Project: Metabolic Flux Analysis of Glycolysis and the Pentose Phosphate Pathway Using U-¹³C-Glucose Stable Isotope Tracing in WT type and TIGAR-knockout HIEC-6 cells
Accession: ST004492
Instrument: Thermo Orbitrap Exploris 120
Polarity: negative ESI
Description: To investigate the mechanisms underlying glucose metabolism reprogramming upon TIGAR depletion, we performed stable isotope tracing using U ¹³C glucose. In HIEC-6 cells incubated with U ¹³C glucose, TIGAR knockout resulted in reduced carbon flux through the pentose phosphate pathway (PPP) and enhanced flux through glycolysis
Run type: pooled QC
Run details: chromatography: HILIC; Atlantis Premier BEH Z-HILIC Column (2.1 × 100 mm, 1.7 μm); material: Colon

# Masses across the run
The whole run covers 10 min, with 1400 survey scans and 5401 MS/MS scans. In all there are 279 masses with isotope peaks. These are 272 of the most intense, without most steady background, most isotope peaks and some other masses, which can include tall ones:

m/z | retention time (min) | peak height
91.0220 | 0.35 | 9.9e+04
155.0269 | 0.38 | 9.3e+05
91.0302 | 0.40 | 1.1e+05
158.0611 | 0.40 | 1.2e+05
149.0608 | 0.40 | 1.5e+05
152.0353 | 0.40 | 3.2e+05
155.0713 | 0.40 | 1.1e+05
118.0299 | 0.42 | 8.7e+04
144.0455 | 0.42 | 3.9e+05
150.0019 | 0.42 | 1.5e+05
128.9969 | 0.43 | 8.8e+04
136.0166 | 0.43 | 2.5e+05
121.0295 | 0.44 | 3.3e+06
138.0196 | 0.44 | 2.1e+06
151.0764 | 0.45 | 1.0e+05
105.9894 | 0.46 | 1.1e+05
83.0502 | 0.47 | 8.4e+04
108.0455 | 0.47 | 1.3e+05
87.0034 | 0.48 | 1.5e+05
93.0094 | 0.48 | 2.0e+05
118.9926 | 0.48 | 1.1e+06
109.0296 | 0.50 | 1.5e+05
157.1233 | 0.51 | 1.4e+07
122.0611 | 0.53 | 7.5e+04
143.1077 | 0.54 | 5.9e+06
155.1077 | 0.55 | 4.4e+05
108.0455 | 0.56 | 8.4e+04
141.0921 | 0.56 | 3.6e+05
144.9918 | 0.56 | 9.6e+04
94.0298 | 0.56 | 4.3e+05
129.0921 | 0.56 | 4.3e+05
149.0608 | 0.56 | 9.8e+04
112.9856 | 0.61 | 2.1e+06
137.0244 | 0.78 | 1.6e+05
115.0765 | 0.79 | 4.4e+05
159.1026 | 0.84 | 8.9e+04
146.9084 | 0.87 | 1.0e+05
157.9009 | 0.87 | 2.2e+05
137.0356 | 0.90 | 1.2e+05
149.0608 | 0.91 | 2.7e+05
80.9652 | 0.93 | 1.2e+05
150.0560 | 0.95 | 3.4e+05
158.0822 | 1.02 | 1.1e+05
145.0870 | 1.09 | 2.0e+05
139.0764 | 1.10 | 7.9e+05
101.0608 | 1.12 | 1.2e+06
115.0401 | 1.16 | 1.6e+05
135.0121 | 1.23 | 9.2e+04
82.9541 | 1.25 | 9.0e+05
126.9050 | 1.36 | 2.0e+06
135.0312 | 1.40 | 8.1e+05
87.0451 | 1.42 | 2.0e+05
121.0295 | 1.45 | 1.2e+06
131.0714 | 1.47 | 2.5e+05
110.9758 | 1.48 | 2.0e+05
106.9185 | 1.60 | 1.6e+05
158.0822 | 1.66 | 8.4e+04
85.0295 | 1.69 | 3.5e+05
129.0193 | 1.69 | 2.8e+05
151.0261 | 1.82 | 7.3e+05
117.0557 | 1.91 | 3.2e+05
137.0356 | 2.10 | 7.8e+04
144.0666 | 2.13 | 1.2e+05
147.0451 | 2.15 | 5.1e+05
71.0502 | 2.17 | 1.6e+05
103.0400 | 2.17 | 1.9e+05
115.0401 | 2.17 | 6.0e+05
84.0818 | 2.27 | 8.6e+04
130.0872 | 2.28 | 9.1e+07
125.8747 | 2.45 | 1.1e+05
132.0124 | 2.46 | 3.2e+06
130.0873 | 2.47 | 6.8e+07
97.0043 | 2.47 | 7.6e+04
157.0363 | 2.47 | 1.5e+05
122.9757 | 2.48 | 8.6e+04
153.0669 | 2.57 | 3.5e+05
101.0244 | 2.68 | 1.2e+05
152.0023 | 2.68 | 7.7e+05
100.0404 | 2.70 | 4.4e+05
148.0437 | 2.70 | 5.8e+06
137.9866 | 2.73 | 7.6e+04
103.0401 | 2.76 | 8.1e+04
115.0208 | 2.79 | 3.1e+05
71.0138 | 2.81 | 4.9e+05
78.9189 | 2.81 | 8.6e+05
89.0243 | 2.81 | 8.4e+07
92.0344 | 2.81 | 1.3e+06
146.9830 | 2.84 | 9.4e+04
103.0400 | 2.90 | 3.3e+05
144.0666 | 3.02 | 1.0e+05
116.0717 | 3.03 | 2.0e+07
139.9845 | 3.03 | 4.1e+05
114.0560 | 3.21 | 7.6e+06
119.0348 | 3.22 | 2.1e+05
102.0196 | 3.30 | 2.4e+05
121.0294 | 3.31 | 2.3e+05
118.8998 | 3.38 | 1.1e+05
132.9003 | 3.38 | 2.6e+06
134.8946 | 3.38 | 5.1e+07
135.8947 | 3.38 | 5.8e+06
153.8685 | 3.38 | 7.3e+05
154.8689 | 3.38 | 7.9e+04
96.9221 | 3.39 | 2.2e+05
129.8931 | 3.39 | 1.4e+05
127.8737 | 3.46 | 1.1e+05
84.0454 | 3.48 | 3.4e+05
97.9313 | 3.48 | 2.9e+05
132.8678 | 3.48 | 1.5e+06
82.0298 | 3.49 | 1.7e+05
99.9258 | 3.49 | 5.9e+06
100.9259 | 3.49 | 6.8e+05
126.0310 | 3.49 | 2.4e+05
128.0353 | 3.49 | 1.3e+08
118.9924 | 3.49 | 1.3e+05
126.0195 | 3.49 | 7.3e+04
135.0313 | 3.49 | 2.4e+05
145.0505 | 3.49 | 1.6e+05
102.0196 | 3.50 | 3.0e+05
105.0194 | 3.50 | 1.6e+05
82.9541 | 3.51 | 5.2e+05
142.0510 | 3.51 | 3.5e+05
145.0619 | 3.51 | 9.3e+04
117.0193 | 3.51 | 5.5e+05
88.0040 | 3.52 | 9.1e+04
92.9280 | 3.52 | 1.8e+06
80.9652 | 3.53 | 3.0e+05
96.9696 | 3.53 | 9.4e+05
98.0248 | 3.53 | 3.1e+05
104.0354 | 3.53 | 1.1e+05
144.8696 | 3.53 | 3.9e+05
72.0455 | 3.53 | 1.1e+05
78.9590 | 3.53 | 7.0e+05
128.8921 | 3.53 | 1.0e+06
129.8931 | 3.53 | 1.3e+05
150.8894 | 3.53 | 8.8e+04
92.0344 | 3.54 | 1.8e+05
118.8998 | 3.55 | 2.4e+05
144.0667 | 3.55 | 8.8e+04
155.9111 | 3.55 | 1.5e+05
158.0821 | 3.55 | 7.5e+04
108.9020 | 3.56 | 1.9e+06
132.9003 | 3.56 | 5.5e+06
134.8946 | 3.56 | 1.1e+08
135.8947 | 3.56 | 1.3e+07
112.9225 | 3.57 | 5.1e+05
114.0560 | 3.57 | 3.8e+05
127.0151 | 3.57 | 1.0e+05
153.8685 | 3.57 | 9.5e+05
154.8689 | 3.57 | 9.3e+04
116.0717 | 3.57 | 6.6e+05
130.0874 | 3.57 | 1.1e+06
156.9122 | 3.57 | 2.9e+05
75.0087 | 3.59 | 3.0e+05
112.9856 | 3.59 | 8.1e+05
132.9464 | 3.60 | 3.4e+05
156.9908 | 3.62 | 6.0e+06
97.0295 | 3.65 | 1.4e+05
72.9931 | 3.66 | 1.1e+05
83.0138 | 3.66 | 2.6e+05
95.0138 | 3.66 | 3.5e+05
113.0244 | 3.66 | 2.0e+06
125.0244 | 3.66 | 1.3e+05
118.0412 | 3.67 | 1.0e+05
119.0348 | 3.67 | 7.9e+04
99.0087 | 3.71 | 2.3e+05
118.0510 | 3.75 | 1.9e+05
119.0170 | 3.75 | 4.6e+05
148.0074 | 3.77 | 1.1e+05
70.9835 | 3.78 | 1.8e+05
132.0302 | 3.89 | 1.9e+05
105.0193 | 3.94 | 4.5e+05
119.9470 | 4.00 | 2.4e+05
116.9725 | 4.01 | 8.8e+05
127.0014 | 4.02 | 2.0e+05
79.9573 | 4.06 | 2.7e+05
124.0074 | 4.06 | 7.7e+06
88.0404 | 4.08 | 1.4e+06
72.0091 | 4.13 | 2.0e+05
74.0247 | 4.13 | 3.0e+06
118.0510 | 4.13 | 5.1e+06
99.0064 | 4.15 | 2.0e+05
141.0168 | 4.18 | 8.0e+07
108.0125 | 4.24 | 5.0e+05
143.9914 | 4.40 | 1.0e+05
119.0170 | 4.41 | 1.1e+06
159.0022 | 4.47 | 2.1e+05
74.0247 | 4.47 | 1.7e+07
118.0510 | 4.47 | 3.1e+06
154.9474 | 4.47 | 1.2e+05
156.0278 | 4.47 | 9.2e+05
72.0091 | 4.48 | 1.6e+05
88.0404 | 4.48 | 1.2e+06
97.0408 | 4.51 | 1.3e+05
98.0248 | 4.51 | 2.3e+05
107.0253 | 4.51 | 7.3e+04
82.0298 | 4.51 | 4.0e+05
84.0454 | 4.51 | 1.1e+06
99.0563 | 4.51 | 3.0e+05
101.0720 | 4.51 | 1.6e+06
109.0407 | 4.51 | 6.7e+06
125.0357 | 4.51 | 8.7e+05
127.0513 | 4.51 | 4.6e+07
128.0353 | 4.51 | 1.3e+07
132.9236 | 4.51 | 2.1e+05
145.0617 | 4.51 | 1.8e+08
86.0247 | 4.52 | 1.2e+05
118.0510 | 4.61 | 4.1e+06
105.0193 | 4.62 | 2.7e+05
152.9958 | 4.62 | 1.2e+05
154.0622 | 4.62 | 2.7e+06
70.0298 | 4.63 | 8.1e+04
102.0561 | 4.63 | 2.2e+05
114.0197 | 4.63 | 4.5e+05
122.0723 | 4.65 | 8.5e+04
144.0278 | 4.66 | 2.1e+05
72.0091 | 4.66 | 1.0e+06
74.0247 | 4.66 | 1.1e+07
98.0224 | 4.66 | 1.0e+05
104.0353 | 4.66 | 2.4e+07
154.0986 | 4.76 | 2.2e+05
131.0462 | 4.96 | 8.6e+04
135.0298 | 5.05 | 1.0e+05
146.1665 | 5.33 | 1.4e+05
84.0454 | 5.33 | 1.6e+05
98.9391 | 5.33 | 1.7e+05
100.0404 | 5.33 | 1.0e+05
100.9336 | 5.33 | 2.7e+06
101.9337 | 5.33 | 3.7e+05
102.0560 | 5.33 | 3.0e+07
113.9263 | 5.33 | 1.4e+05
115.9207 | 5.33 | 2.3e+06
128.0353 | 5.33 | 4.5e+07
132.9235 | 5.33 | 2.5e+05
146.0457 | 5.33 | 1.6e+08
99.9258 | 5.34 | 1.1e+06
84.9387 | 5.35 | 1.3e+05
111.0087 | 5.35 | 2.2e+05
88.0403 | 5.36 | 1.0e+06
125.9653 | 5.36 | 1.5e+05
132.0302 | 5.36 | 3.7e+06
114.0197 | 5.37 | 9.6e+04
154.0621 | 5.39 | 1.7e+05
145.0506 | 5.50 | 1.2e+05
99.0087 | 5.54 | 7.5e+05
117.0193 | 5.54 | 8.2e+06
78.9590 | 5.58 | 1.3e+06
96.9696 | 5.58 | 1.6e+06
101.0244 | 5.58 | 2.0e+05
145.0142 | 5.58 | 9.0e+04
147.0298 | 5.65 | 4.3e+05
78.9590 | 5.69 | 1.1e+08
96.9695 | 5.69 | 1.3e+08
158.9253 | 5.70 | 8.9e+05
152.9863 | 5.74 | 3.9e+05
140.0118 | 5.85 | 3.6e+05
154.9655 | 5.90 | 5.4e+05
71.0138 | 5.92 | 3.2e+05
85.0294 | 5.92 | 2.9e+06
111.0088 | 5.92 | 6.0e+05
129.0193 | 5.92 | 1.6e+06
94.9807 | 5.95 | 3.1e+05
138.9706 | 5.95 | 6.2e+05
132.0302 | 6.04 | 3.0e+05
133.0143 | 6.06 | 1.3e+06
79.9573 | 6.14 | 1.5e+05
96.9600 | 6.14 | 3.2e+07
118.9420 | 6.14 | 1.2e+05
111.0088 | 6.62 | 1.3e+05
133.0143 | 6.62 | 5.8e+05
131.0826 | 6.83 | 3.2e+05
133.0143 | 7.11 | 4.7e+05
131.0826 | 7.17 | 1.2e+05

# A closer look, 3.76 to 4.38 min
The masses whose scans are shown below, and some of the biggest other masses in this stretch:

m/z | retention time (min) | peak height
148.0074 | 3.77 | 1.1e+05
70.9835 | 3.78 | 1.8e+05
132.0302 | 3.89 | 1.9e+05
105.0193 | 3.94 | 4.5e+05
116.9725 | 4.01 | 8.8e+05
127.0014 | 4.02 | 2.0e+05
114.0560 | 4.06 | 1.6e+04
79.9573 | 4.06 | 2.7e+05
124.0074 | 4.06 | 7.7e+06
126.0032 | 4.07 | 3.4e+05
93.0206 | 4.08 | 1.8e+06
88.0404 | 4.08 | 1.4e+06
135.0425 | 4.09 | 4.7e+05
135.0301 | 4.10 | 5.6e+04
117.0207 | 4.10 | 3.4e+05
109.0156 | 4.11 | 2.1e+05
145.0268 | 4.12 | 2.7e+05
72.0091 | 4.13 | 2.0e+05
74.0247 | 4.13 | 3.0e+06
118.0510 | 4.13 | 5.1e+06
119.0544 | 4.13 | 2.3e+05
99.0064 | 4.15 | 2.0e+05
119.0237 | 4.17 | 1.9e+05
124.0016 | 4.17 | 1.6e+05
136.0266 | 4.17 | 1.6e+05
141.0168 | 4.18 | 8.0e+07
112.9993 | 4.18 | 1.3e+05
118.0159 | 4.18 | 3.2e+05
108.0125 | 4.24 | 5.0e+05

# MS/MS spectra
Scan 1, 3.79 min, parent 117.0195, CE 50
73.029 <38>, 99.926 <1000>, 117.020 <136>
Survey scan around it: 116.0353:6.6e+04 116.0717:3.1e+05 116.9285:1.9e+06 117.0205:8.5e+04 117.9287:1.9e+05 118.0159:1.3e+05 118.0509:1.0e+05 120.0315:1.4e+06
Ion formula C4H5O4-; adduct and structure open. The spectrum may be mixed.

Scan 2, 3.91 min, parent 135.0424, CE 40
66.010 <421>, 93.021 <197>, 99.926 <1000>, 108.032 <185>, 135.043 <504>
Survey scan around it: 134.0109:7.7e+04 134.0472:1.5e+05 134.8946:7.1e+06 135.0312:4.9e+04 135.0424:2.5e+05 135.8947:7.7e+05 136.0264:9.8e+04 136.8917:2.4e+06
Likely formula C4H4N6 ([M-H]-, ion C4H3N6-). The spectrum may be mixed.

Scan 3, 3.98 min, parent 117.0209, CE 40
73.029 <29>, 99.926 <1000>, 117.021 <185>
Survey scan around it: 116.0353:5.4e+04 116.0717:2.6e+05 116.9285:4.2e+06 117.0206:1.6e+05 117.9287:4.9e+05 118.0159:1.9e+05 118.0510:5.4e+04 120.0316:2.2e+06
Reads as inorganic or metal-containing ion. The spectrum may be mixed.

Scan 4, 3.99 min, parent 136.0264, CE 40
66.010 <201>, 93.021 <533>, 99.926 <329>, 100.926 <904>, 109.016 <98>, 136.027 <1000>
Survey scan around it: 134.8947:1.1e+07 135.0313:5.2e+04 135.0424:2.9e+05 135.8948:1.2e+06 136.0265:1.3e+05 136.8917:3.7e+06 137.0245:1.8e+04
Likely formula C4H3N5O ([M-H]-, ion C4H2N5O-). The spectrum may be mixed.

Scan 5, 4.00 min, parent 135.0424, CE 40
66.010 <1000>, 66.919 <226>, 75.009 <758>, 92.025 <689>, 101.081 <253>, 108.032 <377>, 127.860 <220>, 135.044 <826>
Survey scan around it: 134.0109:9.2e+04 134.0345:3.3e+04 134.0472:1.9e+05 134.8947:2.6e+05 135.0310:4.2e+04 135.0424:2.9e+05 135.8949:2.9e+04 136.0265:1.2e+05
Likely formula C4H4N6 ([M-H]-, ion C4H3N6-). The spectrum may be mixed.

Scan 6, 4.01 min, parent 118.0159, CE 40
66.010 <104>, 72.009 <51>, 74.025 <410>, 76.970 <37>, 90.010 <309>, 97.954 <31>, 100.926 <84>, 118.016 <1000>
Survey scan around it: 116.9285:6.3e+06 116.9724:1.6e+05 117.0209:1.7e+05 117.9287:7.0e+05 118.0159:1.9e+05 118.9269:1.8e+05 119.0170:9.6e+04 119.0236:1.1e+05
Small ions: 74.025 C2H4NO2-, 72.009 C2H2NO2-. Commonly read as 74.025 (glycinate), though other structures fit. The spectrum may be mixed.

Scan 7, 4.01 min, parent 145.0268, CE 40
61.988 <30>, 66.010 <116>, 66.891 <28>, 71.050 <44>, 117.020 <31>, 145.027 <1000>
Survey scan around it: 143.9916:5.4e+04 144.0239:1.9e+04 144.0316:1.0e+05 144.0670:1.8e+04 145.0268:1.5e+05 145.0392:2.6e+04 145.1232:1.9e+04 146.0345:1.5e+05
Best ion formula, uncertain: C5HN6-. Possibly formed in the source.

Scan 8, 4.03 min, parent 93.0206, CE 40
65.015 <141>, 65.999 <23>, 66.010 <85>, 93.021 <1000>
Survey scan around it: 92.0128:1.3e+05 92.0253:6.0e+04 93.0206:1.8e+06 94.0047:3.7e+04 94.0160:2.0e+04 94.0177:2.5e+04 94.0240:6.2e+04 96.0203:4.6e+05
Likely formula C3H2N4 ([M-H]-, ion C3HN4-).

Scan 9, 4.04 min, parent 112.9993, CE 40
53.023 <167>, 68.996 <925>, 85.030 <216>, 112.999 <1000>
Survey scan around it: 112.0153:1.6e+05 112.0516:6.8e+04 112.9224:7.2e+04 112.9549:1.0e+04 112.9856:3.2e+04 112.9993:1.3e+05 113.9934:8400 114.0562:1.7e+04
Likely formula C3H2N2O3 ([M-H]-, ion C3HN2O3-).

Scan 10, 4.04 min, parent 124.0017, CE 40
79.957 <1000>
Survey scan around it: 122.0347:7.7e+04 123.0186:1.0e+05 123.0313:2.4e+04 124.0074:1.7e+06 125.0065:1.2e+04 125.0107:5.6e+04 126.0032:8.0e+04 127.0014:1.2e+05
Reads as inorganic or metal-containing ion. The spectrum may be mixed.

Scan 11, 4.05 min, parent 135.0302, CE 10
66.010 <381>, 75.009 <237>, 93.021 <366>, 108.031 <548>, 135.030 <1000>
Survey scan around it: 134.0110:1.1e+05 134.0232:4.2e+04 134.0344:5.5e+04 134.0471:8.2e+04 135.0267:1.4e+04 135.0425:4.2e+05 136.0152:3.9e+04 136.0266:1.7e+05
Ion formula C4H7O5-; adduct and structure open. The spectrum may be mixed.

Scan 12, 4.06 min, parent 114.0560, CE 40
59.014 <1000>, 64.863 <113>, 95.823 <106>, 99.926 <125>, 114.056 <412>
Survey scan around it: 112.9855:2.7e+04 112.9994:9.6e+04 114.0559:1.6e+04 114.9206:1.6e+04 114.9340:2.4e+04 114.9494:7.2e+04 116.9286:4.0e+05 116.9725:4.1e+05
Ion formula C5H8NO2-; adduct and structure open. A better scan would help confirm this.
Peak formulas, by exact mass:
  59.014: C2H3O2- loss of C3H5N
  114.056: C5H8NO2- (precursor)

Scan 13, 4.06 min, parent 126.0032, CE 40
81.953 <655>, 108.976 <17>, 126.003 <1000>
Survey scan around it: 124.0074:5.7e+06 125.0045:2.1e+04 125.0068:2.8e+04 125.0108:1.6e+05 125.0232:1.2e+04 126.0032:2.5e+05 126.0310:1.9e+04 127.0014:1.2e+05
Reads as inorganic or metal-containing ion.

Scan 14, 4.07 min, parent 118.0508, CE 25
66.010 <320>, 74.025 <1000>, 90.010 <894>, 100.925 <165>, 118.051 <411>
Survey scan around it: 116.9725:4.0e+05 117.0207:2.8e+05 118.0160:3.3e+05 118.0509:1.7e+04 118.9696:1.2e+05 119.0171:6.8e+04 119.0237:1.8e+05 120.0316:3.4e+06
Likely threonine, CC(O)C(N)C(=O)O or a close isomer (C4H9NO3, [M-H]-). The spectrum may be mixed.

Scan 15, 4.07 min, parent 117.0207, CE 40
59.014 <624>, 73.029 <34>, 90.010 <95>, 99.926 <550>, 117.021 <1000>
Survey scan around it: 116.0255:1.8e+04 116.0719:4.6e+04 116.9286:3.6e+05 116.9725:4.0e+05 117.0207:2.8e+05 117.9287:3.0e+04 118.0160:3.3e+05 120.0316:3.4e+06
Reads as inorganic or metal-containing ion. A better scan would help confirm this. The spectrum may be mixed.

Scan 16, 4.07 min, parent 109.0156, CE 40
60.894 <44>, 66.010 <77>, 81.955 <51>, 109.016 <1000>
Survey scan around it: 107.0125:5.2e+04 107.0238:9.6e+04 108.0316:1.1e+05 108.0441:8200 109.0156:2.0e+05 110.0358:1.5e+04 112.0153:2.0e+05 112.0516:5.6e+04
Likely formula C3H2N4O ([M-H]-, ion C3HN4O-).

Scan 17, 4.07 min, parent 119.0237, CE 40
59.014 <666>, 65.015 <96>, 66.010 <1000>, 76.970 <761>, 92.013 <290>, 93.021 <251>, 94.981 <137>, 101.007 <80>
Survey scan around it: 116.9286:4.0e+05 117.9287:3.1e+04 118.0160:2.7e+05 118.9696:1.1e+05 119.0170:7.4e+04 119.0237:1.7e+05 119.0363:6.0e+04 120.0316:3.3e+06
Small ions: 59.014 C2H3O2-. The spectrum may be mixed.

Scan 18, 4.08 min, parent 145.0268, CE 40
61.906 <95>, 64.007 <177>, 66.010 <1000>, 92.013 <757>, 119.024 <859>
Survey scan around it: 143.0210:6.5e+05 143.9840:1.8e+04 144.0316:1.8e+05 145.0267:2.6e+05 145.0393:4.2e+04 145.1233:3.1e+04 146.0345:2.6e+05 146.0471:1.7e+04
Best ion formula, uncertain: C5HN6-. Possibly formed in the source.
Peak formulas, by exact mass:
  64.007: C3N2-•

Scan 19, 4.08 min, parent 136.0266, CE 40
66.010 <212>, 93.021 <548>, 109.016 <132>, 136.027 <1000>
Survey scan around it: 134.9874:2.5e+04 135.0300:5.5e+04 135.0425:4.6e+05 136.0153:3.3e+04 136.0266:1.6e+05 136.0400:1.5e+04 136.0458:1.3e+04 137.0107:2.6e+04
Likely formula C4H3N5O ([M-H]-, ion C4H2N5O-).

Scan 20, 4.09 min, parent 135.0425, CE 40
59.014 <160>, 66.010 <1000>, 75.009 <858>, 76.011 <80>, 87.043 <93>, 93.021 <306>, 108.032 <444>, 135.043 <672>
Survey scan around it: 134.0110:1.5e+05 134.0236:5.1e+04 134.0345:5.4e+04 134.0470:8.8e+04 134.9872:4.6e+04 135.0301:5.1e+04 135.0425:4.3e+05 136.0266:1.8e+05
Likely formula C4H4N6 ([M-H]-, ion C4H3N6-).

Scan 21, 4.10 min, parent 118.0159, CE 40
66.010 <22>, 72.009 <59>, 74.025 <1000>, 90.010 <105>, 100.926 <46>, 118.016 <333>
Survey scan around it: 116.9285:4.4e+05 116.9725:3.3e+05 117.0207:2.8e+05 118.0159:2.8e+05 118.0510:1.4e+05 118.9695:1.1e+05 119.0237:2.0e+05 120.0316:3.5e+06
Small ions: 74.025 C2H4NO2-, 72.009 C2H2NO2-. Commonly read as 74.025 (glycinate), though other structures fit.

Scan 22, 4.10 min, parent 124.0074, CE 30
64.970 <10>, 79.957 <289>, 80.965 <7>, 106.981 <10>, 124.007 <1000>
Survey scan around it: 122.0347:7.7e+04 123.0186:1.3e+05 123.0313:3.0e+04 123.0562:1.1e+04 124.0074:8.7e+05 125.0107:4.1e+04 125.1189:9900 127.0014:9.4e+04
Taurine, NCCS(=O)(=O)O; C2H7NO3S, [M-H]-. No standard was run. Class: Organic sulfonic acids and derivatives.
Chance of each structure for C2H7NO3S [M-H]-:
  Taurine, NCCS(=O)(=O)O, p=0.97
  not listed, p=0.03

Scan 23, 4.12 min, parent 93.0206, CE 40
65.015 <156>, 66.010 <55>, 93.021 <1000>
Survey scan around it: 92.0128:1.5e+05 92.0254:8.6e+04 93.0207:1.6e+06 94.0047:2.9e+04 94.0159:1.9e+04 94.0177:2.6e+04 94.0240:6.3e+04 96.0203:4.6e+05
Likely formula C3H2N4 ([M-H]-, ion C3HN4-).

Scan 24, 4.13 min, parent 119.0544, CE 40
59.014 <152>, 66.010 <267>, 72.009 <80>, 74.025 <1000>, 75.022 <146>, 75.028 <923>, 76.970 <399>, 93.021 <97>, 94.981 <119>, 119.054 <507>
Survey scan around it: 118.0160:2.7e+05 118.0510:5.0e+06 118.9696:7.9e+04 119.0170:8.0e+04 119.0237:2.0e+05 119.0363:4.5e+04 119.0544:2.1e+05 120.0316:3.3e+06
Ion formula C4H8NO3-; adduct and structure open. The selected precursor is its M+1 isotope peak. The spectrum may be mixed.

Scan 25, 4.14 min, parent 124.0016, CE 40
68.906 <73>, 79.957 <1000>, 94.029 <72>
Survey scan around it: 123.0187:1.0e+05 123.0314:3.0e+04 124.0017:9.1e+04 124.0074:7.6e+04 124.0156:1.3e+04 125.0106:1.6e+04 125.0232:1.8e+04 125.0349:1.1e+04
Reads as inorganic or metal-containing ion. A better scan would help confirm this.

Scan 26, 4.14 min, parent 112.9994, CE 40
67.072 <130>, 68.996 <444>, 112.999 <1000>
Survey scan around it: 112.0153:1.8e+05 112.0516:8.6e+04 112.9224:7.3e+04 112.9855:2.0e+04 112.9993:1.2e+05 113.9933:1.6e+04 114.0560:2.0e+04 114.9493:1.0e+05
Best ion formula, uncertain: C3HN2O3-. A better scan would help confirm this.

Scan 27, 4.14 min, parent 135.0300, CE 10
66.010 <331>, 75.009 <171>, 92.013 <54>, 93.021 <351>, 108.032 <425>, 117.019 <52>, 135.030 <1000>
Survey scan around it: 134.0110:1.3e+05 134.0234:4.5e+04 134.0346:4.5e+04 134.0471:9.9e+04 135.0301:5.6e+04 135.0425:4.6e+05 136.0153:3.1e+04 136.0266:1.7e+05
Ion formula C4H7O5-; adduct and structure open. The spectrum may be mixed.

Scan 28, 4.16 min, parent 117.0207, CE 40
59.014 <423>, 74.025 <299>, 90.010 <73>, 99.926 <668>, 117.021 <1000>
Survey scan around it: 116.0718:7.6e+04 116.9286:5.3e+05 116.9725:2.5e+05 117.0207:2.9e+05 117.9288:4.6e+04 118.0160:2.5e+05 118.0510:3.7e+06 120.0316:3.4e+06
Reads as inorganic or metal-containing ion. A better scan would help confirm this. The spectrum may be mixed.

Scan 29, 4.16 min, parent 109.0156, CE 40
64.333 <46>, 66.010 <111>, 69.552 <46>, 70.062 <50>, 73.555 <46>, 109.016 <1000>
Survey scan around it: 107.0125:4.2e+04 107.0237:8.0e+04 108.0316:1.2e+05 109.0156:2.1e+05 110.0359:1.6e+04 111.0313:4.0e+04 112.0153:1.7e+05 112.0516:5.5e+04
Ion formula C3HN4O-; adduct and structure open. A better scan would help confirm this.

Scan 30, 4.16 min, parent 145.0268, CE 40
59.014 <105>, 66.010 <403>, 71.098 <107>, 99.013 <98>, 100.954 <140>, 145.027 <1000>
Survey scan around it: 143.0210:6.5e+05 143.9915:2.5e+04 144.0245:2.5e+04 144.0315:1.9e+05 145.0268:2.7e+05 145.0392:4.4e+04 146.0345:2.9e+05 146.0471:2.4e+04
Ion formula C5HN6-; adduct and structure open. A better scan would help confirm this.

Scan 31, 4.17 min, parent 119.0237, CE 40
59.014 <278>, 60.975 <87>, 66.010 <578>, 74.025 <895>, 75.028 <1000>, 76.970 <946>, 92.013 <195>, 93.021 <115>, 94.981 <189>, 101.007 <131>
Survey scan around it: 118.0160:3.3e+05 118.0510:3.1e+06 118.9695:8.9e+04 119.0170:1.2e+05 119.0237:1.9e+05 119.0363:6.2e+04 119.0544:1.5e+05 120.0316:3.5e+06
Small ions: 74.025 C2H4NO2-, 59.014 C2H3O2-. Commonly read as 74.025 (glycinate), though other structures fit. The spectrum may be mixed.

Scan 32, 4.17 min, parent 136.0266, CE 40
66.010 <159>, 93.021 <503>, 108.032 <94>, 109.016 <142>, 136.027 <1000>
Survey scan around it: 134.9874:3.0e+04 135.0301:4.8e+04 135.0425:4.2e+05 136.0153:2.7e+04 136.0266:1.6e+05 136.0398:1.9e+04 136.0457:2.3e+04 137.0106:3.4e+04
Likely formula C4H3N5O ([M-H]-, ion C4H2N5O-).

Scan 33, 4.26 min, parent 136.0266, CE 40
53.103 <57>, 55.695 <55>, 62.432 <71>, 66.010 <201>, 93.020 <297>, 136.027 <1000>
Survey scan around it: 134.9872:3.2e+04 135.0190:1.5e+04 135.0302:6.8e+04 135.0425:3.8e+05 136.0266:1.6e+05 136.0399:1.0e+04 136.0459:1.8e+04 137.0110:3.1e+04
Likely formula C4H3N5O ([M-H]-, ion C4H2N5O-).

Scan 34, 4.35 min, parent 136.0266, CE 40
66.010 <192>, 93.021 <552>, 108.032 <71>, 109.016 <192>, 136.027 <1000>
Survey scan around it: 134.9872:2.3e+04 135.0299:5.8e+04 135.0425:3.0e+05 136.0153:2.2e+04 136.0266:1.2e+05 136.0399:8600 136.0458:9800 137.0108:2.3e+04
Likely formula C4H3N5O ([M-H]-, ion C4H2N5O-).

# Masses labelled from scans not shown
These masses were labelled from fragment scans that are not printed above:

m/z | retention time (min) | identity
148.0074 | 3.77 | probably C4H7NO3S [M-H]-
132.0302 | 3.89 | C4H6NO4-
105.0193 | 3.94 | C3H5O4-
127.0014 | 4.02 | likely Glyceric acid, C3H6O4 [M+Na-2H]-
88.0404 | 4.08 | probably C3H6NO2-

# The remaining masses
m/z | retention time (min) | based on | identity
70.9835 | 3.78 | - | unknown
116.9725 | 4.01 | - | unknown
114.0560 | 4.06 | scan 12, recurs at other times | probably C5H8NO2- (perhaps background, or a peak's tail)
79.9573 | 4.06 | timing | probably an in-source fragment of the molecule that gives 124.0074 (Taurine)
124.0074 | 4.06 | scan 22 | Taurine, C2H7NO3S [M-H]-
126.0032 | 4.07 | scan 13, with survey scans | probably an isotope peak of 124.0074
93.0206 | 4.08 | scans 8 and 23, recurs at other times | probably C3H2N4 [M-H]- (perhaps background, or a peak's tail)
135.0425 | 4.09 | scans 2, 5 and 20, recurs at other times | probably C4H4N6 [M-H]- (the spectrum may be mixed) (perhaps background, or a peak's tail)
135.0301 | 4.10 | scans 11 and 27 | probably C4H7O5- (the spectrum may be mixed)
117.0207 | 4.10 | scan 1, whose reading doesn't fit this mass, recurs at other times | unknown (perhaps background, or a peak's tail)
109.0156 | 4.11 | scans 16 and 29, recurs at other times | probably C3H2N4O [M-H]- (perhaps background, or a peak's tail)
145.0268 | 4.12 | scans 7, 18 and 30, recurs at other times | tentatively C5HN6- (perhaps background, or a peak's tail)
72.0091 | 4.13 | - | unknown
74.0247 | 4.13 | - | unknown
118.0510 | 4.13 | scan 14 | likely threonine or an isomer, C4H9NO3 [M-H]- (the spectrum may be mixed)
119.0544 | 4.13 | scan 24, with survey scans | probably an isotope peak of 118.0510
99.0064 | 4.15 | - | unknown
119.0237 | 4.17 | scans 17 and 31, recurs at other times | unknown (perhaps background, or a peak's tail)
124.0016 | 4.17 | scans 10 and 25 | probably an inorganic or metal-containing ion
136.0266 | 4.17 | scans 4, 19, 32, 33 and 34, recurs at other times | probably C4H3N5O [M-H]- (the spectrum may be mixed) (perhaps background, or a peak's tail)
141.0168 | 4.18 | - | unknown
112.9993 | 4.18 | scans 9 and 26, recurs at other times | probably C3H2N2O3 [M-H]- (perhaps background, or a peak's tail)
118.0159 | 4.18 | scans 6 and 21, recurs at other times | unknown (perhaps background, or a peak's tail)
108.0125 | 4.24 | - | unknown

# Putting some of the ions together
- At 4.06 min, 2 masses probably come from one molecule, Taurine (C2H7NO3S): 124.0074 [M-H]- and 79.9573 fragment.